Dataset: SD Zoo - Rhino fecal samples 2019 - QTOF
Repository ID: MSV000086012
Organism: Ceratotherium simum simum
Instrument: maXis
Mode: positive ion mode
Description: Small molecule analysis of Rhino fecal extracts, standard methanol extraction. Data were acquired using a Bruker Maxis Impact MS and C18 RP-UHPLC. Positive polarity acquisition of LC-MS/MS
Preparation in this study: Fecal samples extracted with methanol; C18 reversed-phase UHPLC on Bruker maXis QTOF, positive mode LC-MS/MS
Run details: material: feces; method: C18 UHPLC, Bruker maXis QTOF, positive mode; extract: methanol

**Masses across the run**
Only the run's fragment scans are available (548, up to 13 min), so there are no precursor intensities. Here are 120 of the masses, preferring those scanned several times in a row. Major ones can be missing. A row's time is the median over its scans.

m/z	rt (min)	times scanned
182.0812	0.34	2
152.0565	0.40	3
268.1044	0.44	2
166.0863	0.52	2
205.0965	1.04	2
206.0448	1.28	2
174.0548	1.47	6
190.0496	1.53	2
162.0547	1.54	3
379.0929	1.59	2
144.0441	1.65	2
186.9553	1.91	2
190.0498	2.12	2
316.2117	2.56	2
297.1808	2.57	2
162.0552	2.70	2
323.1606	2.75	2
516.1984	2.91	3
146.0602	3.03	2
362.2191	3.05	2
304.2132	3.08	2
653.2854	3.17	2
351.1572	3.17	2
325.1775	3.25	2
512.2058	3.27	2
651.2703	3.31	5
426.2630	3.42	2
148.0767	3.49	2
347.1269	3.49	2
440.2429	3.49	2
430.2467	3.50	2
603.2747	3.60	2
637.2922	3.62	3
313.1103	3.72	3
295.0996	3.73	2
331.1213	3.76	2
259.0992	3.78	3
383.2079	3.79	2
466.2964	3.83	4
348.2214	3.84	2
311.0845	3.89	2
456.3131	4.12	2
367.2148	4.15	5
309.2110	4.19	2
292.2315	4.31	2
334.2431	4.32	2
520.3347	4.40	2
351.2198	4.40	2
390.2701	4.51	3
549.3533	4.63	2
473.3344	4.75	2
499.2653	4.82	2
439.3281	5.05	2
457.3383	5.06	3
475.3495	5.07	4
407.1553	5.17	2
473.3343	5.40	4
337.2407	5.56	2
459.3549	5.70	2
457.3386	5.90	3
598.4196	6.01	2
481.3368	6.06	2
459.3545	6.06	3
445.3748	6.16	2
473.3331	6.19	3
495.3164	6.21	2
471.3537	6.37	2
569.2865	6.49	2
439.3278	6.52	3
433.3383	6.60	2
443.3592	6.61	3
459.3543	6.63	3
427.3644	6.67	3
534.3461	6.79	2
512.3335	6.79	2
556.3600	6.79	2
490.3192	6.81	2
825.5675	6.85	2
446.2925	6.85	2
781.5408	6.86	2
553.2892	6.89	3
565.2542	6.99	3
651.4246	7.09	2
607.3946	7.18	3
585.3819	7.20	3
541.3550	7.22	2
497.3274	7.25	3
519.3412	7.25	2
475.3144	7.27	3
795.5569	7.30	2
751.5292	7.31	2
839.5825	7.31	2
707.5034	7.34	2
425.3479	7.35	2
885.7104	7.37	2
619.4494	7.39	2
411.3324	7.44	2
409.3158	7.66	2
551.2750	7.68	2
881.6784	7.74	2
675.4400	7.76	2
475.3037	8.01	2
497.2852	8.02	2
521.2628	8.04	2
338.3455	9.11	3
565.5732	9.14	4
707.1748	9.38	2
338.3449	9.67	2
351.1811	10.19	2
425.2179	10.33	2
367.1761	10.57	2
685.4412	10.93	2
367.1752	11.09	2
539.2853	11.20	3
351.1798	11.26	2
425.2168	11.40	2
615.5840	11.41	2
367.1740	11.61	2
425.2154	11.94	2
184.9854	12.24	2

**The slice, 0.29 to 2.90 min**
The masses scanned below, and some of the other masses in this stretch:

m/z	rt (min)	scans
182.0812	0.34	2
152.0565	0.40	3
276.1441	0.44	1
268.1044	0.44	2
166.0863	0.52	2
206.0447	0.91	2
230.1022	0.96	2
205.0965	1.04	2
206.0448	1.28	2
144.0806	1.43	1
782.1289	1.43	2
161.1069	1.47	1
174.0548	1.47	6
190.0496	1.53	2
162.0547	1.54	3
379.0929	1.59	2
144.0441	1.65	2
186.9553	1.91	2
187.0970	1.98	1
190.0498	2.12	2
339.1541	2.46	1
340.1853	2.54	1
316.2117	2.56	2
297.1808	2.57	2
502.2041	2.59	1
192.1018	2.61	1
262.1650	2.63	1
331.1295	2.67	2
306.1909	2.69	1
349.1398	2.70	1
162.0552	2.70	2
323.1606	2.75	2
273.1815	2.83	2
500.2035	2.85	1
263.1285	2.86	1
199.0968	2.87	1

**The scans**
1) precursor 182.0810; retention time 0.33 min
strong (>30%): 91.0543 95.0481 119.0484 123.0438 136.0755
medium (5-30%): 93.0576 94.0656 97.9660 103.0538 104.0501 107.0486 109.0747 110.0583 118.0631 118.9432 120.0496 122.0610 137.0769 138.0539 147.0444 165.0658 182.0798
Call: Tentative: Tyrosine (C9H11NO3, [M+H]+), NC(Cc1ccc(O)cc1)C(=O)O, or a close isomer. Ambiguous: 3-Hydroxyphenylalanine (NC(Cc1cccc(O)c1)C(=O)O) fits too. Class: Organic acids and derivatives / Carboxylic acids and derivatives.
Peaks: 91.0543 C7H7+ | 95.0481 C6H7O+ | 103.0538 C8H7+ | 119.0484 C8H7O+ | 123.0438 C7H7O2+ | 136.0755 C8H10NO+ | 147.0444 C9H7O2+ | 182.0798 C9H12NO3+ precursor

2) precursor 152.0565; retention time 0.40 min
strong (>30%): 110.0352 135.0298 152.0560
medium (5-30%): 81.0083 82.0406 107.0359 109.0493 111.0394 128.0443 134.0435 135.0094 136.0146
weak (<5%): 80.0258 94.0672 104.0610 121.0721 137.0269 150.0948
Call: Composition C5H6N5O+; not identified further. Confidence 0.92.
Peaks: 81.0083 C3HN2O+ | 82.0406 C3H4N3+ | 107.0359 C4H3N4+ | 110.0352 C4H4N3O+ | 135.0298 C5H3N4O+ | 152.0560 C5H6N5O+ precursor

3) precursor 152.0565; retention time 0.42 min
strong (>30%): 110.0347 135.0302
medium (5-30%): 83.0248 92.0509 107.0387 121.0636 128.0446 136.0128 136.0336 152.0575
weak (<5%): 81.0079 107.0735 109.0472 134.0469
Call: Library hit: guanine; C5H5N5O; [M+H]+; c1nc2[nH]c(N)nc(=O)c2[nH]1. Regioisomers cannot be ruled out by MS2. Belongs to Organoheterocyclic compounds / Imidazopyrimidines.
Peaks: 110.0347 C4H4N3O+ | 134.0469 C5H4N5+ | 135.0302 C5H3N4O+ | 152.0575 C5H6N5O+ precursor

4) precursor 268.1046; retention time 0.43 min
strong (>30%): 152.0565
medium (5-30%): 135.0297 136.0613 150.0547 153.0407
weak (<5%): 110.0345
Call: Likely formula C10H13N5O4 ([M+H]+, ion C10H14N5O4+). Confidence 0.99. Likely class: Purine nucleosides.
Peaks: 110.0345 C4H4N3O+ | 135.0297 C5H3N4O+ | 136.0613 C5H6N5+ | 150.0547 C8H8NO2+ | 152.0565 C5H6N5O+ | 153.0407 C5H5N4O2+

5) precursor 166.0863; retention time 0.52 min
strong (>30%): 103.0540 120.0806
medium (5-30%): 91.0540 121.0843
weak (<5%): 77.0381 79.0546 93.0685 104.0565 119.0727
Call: Putatively Phenylalanine (C9H11NO2, [M+H]+): NC(Cc1ccccc1)C(=O)O. Compound class: Organic acids and derivatives / Carboxylic acids and derivatives.
Peaks: 79.0546 C6H7+ (*c1ccccc1) | 91.0540 C7H7+ benzyl/tropylium | 103.0540 C8H7+ | 120.0806 C8H10N+ phenylalanine immonium

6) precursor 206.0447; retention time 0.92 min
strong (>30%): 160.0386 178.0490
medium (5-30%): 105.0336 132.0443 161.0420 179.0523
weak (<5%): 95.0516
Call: xanthurenic acid, C10H7NO4, [M+H]+, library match (level 2). SMILES O=C(O)c1cc(O)c2cccc(O)c2n1.
Peaks: 132.0443 C8H6NO+ | 160.0386 C9H6NO2+ | 178.0490 C9H8NO3+

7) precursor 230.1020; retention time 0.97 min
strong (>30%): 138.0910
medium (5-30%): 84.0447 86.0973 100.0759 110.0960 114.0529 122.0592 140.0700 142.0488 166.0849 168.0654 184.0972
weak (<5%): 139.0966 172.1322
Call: Likely formula C10H15NO5 ([M+H]+, ion C10H16NO5+). Confidence 0.82.
Candidates for C10H15NO5 [M+H]+, with the chance of each: O=C(O)CCCCN1C(=O)CCC1C(=O)O (in silico) 17% | CC(C)C(C(=O)O)N1C(=O)CCC1C(=O)O (in silico) 4% | not listed 79%
Peaks: 84.0447 C4H6NO+ | 86.0973 C5H12N+ | 100.0759 C5H10NO+ | 110.0960 C7H12N+ | 122.0592 C7H8NO+ | 138.0910 C8H12NO+ | 140.0700 C7H10NO2+ | 142.0488 C6H8NO3+ | 168.0654 C8H10NO3+ | 184.0972 C9H14NO3+

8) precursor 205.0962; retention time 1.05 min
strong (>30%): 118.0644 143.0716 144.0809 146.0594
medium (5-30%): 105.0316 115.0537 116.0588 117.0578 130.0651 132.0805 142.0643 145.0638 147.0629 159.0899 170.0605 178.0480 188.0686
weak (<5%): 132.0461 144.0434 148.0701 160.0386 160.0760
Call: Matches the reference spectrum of Tryptophan. Formula C11H12N2O2, ion [M+H]+, structure NC(Cc1c[nH]c2ccccc12)C(=O)O. No standard was run, so an isomer is possible. Compound class: Indoles and derivatives.
Peaks: 115.0537 C9H7+ | 118.0644 C8H8N+ (*c1c[nH]c2ccccc12) | 130.0651 C9H8N+ indolylmethyl (quinolinium) | 132.0805 C9H10N+ (*Cc1c[nH]c2ccccc12) | 142.0643 C10H8N+ | 144.0809 C10H10N+ | 146.0594 C9H8NO+ | 170.0605 C11H8NO+

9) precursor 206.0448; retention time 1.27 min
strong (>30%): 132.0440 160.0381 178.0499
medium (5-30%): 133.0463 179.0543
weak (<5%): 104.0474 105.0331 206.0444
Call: xanthurenic acid, C10H7NO4, [M+H]+, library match (level 2). SMILES O=C(O)c1cc(O)c2cccc(O)c2n1.
Peaks: 132.0440 C8H6NO+ | 178.0499 C9H8NO3+ | 206.0444 C10H8NO4+ precursor

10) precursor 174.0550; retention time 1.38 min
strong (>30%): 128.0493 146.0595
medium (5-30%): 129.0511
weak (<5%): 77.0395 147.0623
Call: [M+H]+ of 2-quinolinecarboxylic acid (C10H7NO2); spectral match. O=C(O)c1ccc2ccccc2n1. Compound class: Organoheterocyclic compounds > Quinolines and derivatives.
Peaks: 77.0395 C6H5+ phenyl | 128.0493 C9H6N+ | 146.0595 C9H8NO+

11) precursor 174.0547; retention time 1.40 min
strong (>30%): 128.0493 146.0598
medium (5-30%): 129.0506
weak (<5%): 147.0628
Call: Composition C10H8NO2+; not identified further. Confidence 1.00. Likely class: Indoles and derivatives.
Peaks: 128.0493 C9H6N+ | 146.0598 C9H8NO+

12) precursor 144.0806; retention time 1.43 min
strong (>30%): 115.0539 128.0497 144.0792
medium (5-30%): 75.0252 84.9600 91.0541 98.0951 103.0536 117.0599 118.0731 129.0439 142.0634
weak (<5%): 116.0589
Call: Composition C10H10N+; not identified further. Confidence 0.98. Likely class: Indoles and derivatives. A better scan would help confirm this.
Peaks: 91.0541 C7H7+ | 103.0536 C8H7+ | 115.0539 C9H7+ | 128.0497 C9H6N+ | 144.0792 C10H10N+ precursor

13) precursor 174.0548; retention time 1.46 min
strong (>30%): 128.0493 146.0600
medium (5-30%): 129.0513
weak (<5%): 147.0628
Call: Composition C10H8NO2+; not identified further. Confidence 1.00.
Peaks: 128.0493 C9H6N+ | 146.0600 C9H8NO+

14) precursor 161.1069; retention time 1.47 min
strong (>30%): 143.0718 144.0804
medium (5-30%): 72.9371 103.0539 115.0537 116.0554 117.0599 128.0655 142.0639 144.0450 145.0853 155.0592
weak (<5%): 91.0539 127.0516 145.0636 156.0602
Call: [M+H]+ of C10H12N2, probably Tryptamine, NCCc1c[nH]c2ccccc12. Confidence 0.80.
Candidates for C10H12N2 [M+H]+, with the chance of each: Tryptamine, NCCc1c[nH]c2ccccc12 80% | not listed 20%
Peaks: 91.0539 C7H7+ | 103.0539 C8H7+ | 115.0537 C9H7+ | 144.0804 C10H10N+

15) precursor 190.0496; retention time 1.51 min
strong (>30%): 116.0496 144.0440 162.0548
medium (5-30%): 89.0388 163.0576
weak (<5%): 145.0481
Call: Kynurenic acid, C10H7NO3, [M+H]+, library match (level 2). SMILES O=C(O)c1cc(=O)c2ccccc2[nH]1 The spectrum does not separate it from 1-oxo-1,2-dihydroisoquinoline-3-carboxylic acid (O=C(O)c1cc2ccccc2c(=O)[nH]1). Class: Organoheterocyclic compounds > Quinolines and derivatives.
Peaks: 89.0388 C7H5+ | 116.0496 C8H6N+ | 144.0440 C9H6NO+ | 162.0548 C9H8NO2+

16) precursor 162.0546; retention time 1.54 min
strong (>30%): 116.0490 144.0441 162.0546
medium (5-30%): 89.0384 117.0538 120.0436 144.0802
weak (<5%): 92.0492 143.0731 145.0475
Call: Composition C9H8NO2+; not identified further. Confidence 1.00. Likely class: Quinolines and derivatives. Possibly formed in the source.
Peaks: 89.0384 C7H5+ | 92.0492 C6H6N+ | 116.0490 C8H6N+ | 120.0436 C7H6NO+ | 144.0441 C9H6NO+ | 162.0546 C9H8NO2+ precursor

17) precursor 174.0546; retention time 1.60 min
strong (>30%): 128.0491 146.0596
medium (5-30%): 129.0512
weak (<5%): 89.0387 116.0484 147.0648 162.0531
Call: Composition C10H8NO2+; not identified further. Confidence 1.00.
Peaks: 89.0387 C7H5+ | 128.0491 C9H6N+ | 146.0596 C9H8NO+

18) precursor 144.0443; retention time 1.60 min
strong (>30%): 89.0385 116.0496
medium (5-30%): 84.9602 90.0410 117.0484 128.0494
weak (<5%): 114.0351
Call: Composition C9H6NO+; not identified further. Confidence 1.00.
Peaks: 89.0385 C7H5+ | 116.0496 C8H6N+

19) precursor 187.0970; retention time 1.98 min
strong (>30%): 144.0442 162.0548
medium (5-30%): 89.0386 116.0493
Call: Small ions: 116.0493 C8H6N+.

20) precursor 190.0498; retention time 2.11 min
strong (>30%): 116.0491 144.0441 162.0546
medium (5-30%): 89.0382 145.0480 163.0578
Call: C10H7NO3, seen as [M+H]+. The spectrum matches Kynurenic acid, O=C(O)c1cc(=O)c2ccccc2[nH]1 (MSI level 2). The spectrum does not separate it from 1-oxo-1,2-dihydroisoquinoline-3-carboxylic acid (O=C(O)c1cc2ccccc2c(=O)[nH]1). (Organoheterocyclic compounds > Quinolines and derivatives).
Peaks: 89.0382 C7H5+ | 116.0491 C8H6N+ | 144.0441 C9H6NO+ | 162.0546 C9H8NO2+

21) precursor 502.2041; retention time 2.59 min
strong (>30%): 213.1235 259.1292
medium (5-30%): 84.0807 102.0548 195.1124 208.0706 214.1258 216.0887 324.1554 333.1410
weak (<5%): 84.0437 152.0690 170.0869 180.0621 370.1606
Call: Small ions: 102.0548 C4H8NO2+, 84.0807 C5H10N+. Commonly read as 84.0807 (lysine or pipecolate immonium), though other structures fit.

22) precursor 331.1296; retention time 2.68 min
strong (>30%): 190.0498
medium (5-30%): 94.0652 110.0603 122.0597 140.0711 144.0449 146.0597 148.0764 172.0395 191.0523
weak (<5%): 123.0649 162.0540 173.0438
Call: Best ion formula, uncertain: C17H19N2O5+. Confidence 0.51.
Peaks: 94.0652 C6H8N+ | 110.0603 C6H8NO+ | 122.0597 C7H8NO+ | 140.0711 C7H10NO2+ | 144.0449 C9H6NO+ | 146.0597 C9H8NO+ | 148.0764 C9H10NO+ | 172.0395 C10H6NO2+ | 190.0498 C10H8NO3+

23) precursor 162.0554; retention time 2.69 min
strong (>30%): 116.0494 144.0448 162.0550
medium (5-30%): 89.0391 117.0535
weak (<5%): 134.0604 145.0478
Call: Likely formula C9H7NO2 ([M+H]+, ion C9H8NO2+). Confidence 0.98.
Candidates for C9H7NO2 [M+H]+, with the chance of each: 2,4-Quinolinediol, Oc1cc(O)c2ccccc2n1 11% | 2,8-Quinolinediol, O=c1ccc2cccc(O)c2[nH]1 6% | quinoline-2,6-diol, Oc1ccc2nc(O)ccc2c1 4% | 7-hydroxy-1H-quinolin-2-one, O=c1ccc2ccc(O)cc2[nH]1 4% | not listed 75%
Peaks: 89.0391 C7H5+ | 116.0494 C8H6N+ | 134.0604 C8H8NO+ | 144.0448 C9H6NO+ | 162.0550 C9H8NO2+ precursor

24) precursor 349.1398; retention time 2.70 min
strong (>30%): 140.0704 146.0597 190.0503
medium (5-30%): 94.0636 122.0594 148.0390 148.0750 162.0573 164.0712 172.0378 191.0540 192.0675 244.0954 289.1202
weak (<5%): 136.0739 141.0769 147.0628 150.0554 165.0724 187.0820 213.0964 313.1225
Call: Best ion formula, uncertain: C17H21N2O6+. Confidence 0.59.
Peaks: 122.0594 C7H8NO+ | 140.0704 C7H10NO2+ | 146.0597 C9H8NO+ | 148.0390 C8H6NO2+ | 148.0750 C9H10NO+ | 164.0712 C9H10NO2+ | 172.0378 C7H8O5+• | 190.0503 C10H8NO3+ | 244.0954 C14H14NO3+ | 289.1202 C15H17N2O4+

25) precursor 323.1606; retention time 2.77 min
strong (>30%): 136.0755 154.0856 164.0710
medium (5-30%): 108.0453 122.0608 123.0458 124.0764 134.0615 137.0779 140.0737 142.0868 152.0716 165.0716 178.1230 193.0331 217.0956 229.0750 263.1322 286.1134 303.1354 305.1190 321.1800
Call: Composition C16H23N2O5+; not identified further. Confidence 0.99.
Peaks: 108.0453 C6H6NO+ | 122.0608 C7H8NO+ | 124.0764 C7H10NO+ | 136.0755 C8H10NO+ | 142.0868 C7H12NO2+ | 152.0716 C8H10NO2+ | 154.0856 C8H12NO2+ | 164.0710 C9H10NO2+ | 178.1230 C11H16NO+

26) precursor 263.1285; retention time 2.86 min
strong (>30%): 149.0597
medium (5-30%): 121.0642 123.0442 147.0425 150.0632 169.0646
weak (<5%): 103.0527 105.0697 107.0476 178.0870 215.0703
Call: Likely formula C15H18O4 ([M+H]+, ion C15H19O4+). Confidence 0.87.
Peaks: 121.0642 C8H9O+ | 123.0442 C7H7O2+ | 149.0597 C9H9O2+ | 169.0646 C12H9O+

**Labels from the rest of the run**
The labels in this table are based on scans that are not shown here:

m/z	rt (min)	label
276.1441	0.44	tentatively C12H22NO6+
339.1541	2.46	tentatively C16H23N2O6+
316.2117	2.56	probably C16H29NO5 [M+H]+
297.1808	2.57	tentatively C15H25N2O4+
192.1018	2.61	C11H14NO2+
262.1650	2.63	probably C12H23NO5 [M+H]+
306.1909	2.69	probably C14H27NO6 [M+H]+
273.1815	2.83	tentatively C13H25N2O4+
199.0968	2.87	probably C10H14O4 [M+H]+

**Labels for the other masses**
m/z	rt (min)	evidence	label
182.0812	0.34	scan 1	tentatively Tyrosine or an isomer, C9H11NO3 [M+H]+
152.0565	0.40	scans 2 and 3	putatively guanine, C5H5N5O [M+H]+
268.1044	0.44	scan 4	probably C10H13N5O4 [M+H]+
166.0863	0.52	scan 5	putatively Phenylalanine, C9H11NO2 [M+H]+
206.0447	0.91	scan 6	putatively xanthurenic acid, C10H7NO4 [M+H]+
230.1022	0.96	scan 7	probably C10H15NO5 [M+H]+
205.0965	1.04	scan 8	putatively Tryptophan, C11H12N2O2 [M+H]+
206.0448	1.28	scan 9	putatively xanthurenic acid, C10H7NO4 [M+H]+
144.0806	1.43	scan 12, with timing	probably [M+H-NH3]+ of the molecule that gives 161.1069 (likely Tryptamine)
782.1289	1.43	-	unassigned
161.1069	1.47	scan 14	likely Tryptamine, C10H12N2 [M+H]+
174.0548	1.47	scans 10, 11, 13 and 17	putatively 2-quinolinecarboxylic acid, C10H7NO2 [M+H]+
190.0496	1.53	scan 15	putatively Kynurenic acid or an isomer, C10H7NO3 [M+H]+
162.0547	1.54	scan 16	C9H8NO2+
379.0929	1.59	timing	probably [2M+H]+ of the molecule that gives 190.0496 (putatively Kynurenic acid or an isomer)
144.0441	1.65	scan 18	C9H6NO+
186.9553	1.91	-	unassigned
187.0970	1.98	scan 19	unassigned
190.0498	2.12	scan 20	putatively Kynurenic acid or an isomer, C10H7NO3 [M+H]+
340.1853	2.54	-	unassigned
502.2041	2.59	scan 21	unassigned
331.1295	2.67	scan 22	tentatively C17H19N2O5+
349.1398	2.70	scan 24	tentatively C17H21N2O6+
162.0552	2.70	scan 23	probably C9H7NO2 [M+H]+
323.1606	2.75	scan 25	C16H23N2O5+
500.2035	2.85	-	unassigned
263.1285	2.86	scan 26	probably C15H18O4 [M+H]+

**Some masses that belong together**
- At 1.47 min, 2 masses probably come from one molecule, likely Tryptamine (C10H12N2): 161.1069 [M+H]+ and 144.0806 [M+H-NH3]+.
- At 1.53 min, 2 masses probably come from one molecule, putatively Kynurenic acid or an isomer (C10H7NO3): 190.0496 [M+H]+ and 379.0929 [2M+H]+.